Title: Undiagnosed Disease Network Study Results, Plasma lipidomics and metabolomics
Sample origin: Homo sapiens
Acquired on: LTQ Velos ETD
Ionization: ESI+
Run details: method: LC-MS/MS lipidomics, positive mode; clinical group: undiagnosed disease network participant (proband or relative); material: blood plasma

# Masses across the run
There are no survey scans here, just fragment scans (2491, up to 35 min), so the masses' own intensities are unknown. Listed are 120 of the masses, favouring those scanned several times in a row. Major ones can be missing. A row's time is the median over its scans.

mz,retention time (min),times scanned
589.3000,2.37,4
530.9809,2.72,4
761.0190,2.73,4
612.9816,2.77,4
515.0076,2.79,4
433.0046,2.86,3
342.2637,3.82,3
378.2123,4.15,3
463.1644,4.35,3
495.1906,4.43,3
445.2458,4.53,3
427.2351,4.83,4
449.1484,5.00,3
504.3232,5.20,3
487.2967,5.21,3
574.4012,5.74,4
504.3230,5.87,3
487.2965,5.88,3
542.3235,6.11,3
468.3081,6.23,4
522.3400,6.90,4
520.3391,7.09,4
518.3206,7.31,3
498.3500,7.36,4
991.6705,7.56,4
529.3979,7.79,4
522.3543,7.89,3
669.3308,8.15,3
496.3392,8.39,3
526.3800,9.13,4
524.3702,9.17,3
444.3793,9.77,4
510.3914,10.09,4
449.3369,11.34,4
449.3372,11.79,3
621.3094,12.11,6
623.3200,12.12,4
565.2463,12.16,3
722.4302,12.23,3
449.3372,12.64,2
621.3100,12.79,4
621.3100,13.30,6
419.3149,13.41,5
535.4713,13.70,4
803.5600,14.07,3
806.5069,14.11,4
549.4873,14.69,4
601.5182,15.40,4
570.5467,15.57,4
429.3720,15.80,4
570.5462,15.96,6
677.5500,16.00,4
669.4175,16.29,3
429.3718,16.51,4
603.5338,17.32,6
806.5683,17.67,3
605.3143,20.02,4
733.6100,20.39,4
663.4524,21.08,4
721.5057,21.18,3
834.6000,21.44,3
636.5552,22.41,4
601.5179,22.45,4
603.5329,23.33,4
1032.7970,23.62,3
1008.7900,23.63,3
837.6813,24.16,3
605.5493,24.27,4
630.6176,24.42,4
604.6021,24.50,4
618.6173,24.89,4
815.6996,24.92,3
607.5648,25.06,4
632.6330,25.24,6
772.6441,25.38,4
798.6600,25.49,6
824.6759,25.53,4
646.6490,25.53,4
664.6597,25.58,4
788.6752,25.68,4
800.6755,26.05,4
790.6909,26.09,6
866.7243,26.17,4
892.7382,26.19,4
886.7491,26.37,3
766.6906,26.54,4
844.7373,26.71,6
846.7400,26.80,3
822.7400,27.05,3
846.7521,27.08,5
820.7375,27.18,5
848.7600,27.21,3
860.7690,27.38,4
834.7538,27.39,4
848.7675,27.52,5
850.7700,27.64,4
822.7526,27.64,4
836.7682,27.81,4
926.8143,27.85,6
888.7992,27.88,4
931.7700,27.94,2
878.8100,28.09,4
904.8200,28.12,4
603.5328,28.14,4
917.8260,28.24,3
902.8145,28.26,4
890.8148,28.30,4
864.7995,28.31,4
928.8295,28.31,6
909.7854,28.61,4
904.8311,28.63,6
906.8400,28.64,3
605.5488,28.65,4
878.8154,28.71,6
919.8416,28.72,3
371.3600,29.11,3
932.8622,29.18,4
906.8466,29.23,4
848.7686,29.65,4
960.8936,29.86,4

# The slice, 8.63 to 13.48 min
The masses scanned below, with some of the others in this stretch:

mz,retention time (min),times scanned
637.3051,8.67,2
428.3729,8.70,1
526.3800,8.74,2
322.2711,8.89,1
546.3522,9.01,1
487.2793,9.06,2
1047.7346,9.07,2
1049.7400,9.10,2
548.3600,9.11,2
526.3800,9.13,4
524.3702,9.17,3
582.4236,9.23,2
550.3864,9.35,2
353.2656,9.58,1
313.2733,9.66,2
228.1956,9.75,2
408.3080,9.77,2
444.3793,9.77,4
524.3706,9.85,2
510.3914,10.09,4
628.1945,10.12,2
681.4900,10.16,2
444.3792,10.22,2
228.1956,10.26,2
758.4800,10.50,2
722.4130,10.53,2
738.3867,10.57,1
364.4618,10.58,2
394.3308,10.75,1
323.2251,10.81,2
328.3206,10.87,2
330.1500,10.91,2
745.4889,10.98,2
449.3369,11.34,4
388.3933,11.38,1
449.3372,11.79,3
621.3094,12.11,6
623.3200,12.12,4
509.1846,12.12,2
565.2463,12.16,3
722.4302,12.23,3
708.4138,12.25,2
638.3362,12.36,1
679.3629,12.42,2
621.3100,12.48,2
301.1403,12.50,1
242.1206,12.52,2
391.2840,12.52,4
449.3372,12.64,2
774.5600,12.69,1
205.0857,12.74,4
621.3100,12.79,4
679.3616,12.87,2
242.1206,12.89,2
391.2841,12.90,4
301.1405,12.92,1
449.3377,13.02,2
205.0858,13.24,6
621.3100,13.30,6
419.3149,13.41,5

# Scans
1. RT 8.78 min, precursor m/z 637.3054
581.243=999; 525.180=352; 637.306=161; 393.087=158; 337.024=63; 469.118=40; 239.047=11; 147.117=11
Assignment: Level 4: C29H48O15 | [M+H]+.
Peaks: 637.306: C29H49O15+ precursor; 581.243: C25H41O15+; 525.180: C21H33O15+; 469.118: C17H25O15+; 393.087: C11H21O15+

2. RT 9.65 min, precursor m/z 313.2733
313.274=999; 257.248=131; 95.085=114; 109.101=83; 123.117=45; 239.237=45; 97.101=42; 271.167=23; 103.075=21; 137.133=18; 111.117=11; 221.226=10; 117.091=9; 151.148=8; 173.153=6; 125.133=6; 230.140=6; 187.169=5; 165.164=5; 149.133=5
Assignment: Composition C19H37O3+; not identified further. Class: Glycerolipids.
Peaks: 313.274: C19H37O3+ precursor; 257.248: C16H33O2+; 239.237: C16H31O+; 221.226: C16H29+; 187.169: C11H23O2+; 173.153: C10H21O2+; 151.148: C11H19+; 137.133: C10H17+; 125.133: C9H17+; 123.117: C9H15+; 117.091: C6H13O2+; 111.117: C8H15+; 109.101: C8H13+; 103.075: C5H11O2+; 97.101: C7H13+; 95.085: C7H11+

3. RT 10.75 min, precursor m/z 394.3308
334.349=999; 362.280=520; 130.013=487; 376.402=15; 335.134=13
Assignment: Composition C24H44NO3+; not identified further.

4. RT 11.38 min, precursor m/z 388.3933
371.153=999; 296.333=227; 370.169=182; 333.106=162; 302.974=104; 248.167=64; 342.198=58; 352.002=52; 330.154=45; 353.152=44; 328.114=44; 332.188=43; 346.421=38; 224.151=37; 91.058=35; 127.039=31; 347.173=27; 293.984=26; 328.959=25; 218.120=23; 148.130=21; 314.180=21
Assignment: Best ion formula, uncertain: C27H50N+.

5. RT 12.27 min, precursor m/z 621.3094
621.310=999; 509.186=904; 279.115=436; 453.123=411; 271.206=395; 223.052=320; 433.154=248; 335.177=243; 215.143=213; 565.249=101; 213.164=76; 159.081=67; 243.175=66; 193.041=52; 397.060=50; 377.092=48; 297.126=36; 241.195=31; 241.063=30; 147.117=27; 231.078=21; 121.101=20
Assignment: Likely formula C33H50O7P2 ([M+H]+, ion C33H51O7P2+).
Peaks: 621.310: C33H51O7P2+ precursor; 565.249: C29H43O7P2+; 509.186: C25H35O7P2+; 453.123: C21H27O7P2+; 433.154: C19H31O7P2+; 397.060: C17H19O7P2+; 377.092: C15H23O7P2+; 335.177: C19H28O3P+; 279.115: C15H20O3P+; 271.206: C19H27O+; 243.175: C17H23O+; 223.052: C11H12O3P+; 215.143: C15H19O+; 213.164: C16H21+; 159.081: C11H11O+

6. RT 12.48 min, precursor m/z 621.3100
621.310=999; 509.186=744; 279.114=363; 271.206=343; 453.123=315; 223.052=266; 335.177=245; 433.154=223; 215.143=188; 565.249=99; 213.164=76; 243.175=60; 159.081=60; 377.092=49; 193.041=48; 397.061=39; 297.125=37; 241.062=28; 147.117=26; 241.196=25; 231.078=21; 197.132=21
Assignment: Likely formula C33H50O7P2 ([M+H]+, ion C33H51O7P2+). Class: Benzene and substituted derivatives.
Peaks: 621.310: C33H51O7P2+ precursor; 565.249: C29H43O7P2+; 509.186: C25H35O7P2+; 453.123: C21H27O7P2+; 433.154: C19H31O7P2+; 397.061: C17H19O7P2+; 377.092: C15H23O7P2+; 335.177: C19H28O3P+; 297.125: C15H22O4P+; 279.114: C15H20O3P+; 271.206: C19H27O+; 243.175: C17H23O+; 223.052: C11H12O3P+; 215.143: C15H19O+; 213.164: C16H21+; 159.081: C11H11O+

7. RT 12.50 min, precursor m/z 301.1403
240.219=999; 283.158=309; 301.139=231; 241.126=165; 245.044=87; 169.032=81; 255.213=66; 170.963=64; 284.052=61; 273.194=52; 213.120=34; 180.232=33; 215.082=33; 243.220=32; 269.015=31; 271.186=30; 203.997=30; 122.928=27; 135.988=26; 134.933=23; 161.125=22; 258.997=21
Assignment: Composition C16H22NaO4+; not identified further. Another ion of the same compound would help confirm this.

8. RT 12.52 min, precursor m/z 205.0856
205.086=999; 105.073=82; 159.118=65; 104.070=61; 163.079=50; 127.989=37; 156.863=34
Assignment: Best ion formula, uncertain: C12H13O3+. This scan alone may not settle the call.

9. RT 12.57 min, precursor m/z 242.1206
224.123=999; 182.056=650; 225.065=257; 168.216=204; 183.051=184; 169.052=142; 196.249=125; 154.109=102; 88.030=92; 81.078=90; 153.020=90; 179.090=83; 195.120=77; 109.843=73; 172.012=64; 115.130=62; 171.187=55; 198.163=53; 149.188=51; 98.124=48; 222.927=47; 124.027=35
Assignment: Best ion formula, uncertain: C12H20NO2S+. This scan alone may not settle the call. Much of the strong signal is not assigned to this ion.

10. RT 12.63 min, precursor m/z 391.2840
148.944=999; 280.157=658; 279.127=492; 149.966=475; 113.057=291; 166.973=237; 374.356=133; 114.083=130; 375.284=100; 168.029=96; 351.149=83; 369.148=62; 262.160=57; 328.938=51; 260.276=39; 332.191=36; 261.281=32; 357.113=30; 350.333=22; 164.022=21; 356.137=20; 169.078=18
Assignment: Best ion formula, uncertain: C24H39O4+. This scan alone may not settle the call. Much of the strong signal is not assigned to this ion.

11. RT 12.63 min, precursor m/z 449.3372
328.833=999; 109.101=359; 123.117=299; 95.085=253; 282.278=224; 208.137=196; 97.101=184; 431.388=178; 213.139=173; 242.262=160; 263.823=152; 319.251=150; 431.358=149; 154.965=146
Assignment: Best ion formula, uncertain: C26H45N2O4+. This scan alone may not settle the call.

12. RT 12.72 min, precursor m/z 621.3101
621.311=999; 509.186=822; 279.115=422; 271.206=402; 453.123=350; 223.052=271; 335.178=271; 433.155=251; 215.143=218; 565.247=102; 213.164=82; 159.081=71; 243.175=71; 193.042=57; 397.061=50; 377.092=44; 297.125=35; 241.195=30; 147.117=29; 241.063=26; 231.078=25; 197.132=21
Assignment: Likely formula C33H50O7P2 ([M+H]+, ion C33H51O7P2+).
Peaks: 621.311: C33H51O7P2+ precursor; 565.247: C29H43O7P2+; 509.186: C25H35O7P2+; 453.123: C21H27O7P2+; 433.155: C19H31O7P2+; 397.061: C17H19O7P2+; 377.092: C15H23O7P2+; 335.178: C19H28O3P+; 297.125: C15H22O4P+; 279.115: C15H20O3P+; 271.206: C19H27O+; 243.175: C17H23O+; 223.052: C11H12O3P+; 215.143: C15H19O+; 213.164: C16H21+; 159.081: C11H11O+

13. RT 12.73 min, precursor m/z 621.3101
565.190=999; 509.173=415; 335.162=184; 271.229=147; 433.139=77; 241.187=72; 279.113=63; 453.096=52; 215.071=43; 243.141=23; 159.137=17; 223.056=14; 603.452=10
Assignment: Composition C33H51O7P2+; not identified further. This scan alone may not settle the call. Much of the strong signal is not assigned to this ion.

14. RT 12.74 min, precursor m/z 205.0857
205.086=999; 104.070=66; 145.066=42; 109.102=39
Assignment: Best ion formula, uncertain: C12H13O3+. This scan alone may not settle the call.

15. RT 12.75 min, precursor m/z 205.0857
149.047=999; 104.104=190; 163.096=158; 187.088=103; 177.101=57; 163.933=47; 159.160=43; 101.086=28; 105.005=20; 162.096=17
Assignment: Best ion formula, uncertain: C12H13O3+. This scan alone may not settle the call. Much of the strong signal is not assigned to this ion.

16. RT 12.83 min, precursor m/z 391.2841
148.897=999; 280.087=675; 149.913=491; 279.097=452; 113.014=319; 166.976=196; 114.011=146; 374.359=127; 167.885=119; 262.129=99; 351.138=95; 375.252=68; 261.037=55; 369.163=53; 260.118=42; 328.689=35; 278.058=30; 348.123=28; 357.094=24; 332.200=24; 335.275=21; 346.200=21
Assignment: Best ion formula, uncertain: C24H39O4+. This scan alone may not settle the call. Much of the strong signal is not assigned to this ion.

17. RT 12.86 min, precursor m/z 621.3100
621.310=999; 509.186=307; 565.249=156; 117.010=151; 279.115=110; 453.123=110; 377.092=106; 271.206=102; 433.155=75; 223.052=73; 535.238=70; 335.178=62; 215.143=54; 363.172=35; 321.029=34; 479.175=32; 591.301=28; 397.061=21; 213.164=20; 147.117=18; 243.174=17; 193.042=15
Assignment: Likely formula C33H50O7P2 ([M+H]+, ion C33H51O7P2+).
Peaks: 621.310: C33H51O7P2+ precursor; 591.301: C32H49O6P2+; 565.249: C29H43O7P2+; 535.238: C28H41O6P2+; 509.186: C25H35O7P2+; 479.175: C24H33O6P2+; 453.123: C21H27O7P2+; 433.155: C19H31O7P2+; 397.061: C17H19O7P2+; 377.092: C15H23O7P2+; 363.172: C20H28O4P+; 335.178: C19H28O3P+; 321.029: C11H15O7P2+; 279.115: C15H20O3P+; 271.206: C19H27O+; 243.174: C17H23O+; 223.052: C11H12O3P+; 215.143: C15H19O+; 213.164: C16H21+; 147.117: C11H15+

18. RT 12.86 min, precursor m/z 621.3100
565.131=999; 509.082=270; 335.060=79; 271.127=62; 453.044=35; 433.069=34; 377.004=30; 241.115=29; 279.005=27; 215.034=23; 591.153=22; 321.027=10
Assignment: Composition C33H51O7P2+; not identified further. This scan alone may not settle the call. Much of the strong signal is not assigned to this ion.

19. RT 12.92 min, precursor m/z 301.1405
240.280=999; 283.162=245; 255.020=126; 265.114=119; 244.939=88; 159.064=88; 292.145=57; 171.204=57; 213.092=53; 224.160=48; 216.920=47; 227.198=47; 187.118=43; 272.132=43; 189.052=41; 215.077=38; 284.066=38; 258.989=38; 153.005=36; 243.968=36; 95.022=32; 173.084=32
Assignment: Composition C16H22NaO4+; not identified further. Another ion of the same compound would help confirm this. Much of the strong signal is not assigned to this ion.

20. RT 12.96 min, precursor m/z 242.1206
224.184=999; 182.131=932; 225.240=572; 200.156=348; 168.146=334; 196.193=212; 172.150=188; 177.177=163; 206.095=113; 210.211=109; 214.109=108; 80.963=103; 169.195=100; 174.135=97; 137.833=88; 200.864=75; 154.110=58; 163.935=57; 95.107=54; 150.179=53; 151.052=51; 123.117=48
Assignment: Best ion formula, uncertain: C12H20NO2S+. This scan alone may not settle the call. Much of the strong signal is not assigned to this ion.

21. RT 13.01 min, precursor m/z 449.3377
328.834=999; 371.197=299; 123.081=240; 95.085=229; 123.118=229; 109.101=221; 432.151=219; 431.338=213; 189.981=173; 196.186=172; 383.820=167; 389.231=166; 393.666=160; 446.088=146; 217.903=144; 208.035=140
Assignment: Best ion formula, uncertain: C26H45N2O4+. This scan alone may not settle the call.

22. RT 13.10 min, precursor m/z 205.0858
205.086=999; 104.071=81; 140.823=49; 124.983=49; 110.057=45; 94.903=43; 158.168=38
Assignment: Best ion formula, uncertain: C12H13O3+. This scan alone may not settle the call.

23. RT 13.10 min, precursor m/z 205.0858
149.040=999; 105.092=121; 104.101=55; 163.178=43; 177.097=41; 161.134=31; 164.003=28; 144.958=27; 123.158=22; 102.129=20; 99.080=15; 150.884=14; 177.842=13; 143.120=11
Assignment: Best ion formula, uncertain: C12H13O3+. This scan alone may not settle the call. Much of the strong signal is not assigned to this ion.

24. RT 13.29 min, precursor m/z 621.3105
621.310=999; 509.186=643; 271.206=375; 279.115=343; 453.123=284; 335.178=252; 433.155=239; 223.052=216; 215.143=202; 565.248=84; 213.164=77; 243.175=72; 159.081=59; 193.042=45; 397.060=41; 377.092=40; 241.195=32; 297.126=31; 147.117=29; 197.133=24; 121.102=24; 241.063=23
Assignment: Likely formula C33H50O7P2 ([M+H]+, ion C33H51O7P2+).
Peaks: 621.310: C33H51O7P2+ precursor; 565.248: C29H43O7P2+; 509.186: C25H35O7P2+; 453.123: C21H27O7P2+; 433.155: C19H31O7P2+; 397.060: C17H19O7P2+; 377.092: C15H23O7P2+; 335.178: C19H28O3P+; 297.126: C15H22O4P+; 279.115: C15H20O3P+; 271.206: C19H27O+; 243.175: C17H23O+; 241.195: C18H25+; 223.052: C11H12O3P+; 215.143: C15H19O+; 213.164: C16H21+; 159.081: C11H11O+; 147.117: C11H15+

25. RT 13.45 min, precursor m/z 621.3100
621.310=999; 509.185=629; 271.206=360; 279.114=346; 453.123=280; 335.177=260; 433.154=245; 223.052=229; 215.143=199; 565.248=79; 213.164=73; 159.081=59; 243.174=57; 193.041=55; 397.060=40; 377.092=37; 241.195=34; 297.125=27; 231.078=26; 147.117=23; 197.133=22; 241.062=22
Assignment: Likely formula C33H50O7P2 ([M+H]+, ion C33H51O7P2+). Class: Benzene and substituted derivatives.
Peaks: 621.310: C33H51O7P2+ precursor; 565.248: C29H43O7P2+; 509.185: C25H35O7P2+; 453.123: C21H27O7P2+; 433.154: C19H31O7P2+; 397.060: C17H19O7P2+; 377.092: C15H23O7P2+; 335.177: C19H28O3P+; 297.125: C15H22O4P+; 279.114: C15H20O3P+; 271.206: C19H27O+; 243.174: C17H23O+; 241.195: C18H25+; 231.078: C10H16O4P+; 223.052: C11H12O3P+; 215.143: C15H19O+; 213.164: C16H21+; 159.081: C11H11O+

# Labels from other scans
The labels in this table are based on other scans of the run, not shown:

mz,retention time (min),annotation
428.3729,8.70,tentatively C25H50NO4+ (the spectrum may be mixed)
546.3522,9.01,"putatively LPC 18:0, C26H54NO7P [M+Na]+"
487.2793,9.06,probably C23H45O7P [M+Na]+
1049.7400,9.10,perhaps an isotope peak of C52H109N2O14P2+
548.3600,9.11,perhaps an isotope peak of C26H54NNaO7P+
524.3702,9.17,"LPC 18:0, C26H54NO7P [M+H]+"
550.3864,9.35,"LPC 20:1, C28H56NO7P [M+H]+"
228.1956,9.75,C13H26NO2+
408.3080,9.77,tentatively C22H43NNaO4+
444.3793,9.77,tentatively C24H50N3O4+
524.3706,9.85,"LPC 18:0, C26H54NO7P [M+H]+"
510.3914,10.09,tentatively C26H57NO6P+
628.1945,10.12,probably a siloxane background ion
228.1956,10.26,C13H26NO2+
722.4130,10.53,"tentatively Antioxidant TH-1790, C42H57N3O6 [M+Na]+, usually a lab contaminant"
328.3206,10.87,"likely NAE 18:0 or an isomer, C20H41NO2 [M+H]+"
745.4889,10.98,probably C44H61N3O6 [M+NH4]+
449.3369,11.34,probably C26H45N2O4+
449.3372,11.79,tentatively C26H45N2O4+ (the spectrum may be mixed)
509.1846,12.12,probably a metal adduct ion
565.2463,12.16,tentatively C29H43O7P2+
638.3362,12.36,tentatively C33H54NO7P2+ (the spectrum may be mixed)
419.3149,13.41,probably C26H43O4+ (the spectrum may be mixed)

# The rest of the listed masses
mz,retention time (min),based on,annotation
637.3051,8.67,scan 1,probably C29H48O15 [M+H]+
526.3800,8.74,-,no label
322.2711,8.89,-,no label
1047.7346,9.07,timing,probably [2M+H]+ of the molecule that gives 546.3522 (putatively LPC 18:0)
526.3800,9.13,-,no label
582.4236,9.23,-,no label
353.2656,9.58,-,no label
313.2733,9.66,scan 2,C19H37O3+
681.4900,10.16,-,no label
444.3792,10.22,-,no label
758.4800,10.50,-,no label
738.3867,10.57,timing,"probably [M+K]+ of the molecule that gives 722.4130 (tentatively Antioxidant TH-1790), usually a lab contaminant"
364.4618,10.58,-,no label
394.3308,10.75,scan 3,probably C24H44NO3+
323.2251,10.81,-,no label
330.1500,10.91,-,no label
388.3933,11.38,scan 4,tentatively C27H50N+
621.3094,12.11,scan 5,probably C33H50O7P2 [M+H]+
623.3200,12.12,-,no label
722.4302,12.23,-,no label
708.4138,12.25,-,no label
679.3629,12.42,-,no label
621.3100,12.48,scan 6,probably C33H50O7P2 [M+H]+
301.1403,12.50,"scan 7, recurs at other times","probably C16H22NaO4+ (perhaps background, or a peak's tail)"
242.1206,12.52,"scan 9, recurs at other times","tentatively C12H20NO2S+ (the spectrum may be mixed) (perhaps background, or a peak's tail)"
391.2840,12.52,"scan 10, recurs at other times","tentatively C24H39O4+ (the spectrum may be mixed) (perhaps background, or a peak's tail)"
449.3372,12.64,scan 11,tentatively C26H45N2O4+
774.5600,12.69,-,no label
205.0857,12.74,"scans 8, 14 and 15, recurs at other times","tentatively C12H13O3+ (perhaps background, or a peak's tail)"
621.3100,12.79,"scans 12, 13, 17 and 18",probably C33H50O7P2 [M+H]+
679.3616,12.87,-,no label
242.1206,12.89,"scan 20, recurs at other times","tentatively C12H20NO2S+ (the spectrum may be mixed) (perhaps background, or a peak's tail)"
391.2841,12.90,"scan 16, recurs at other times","tentatively C24H39O4+ (the spectrum may be mixed) (perhaps background, or a peak's tail)"
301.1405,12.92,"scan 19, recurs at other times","probably C16H22NaO4+ (the spectrum may be mixed) (perhaps background, or a peak's tail)"
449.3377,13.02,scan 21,tentatively C26H45N2O4+
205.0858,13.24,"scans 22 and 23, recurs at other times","tentatively C12H13O3+ (perhaps background, or a peak's tail)"
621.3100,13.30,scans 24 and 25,probably C33H50O7P2 [M+H]+

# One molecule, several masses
- At 9.01 min, 2 masses probably come from one molecule, putatively LPC 18:0 (C26H54NO7P): 546.3522 [M+Na]+ and 1047.7346 [2M+H]+.
- At 10.53 min, 2 masses probably come from one molecule, tentatively Antioxidant TH-1790 (C42H57N3O6), usually a lab contaminant: 722.4130 [M+Na]+ and 738.3867 [M+K]+.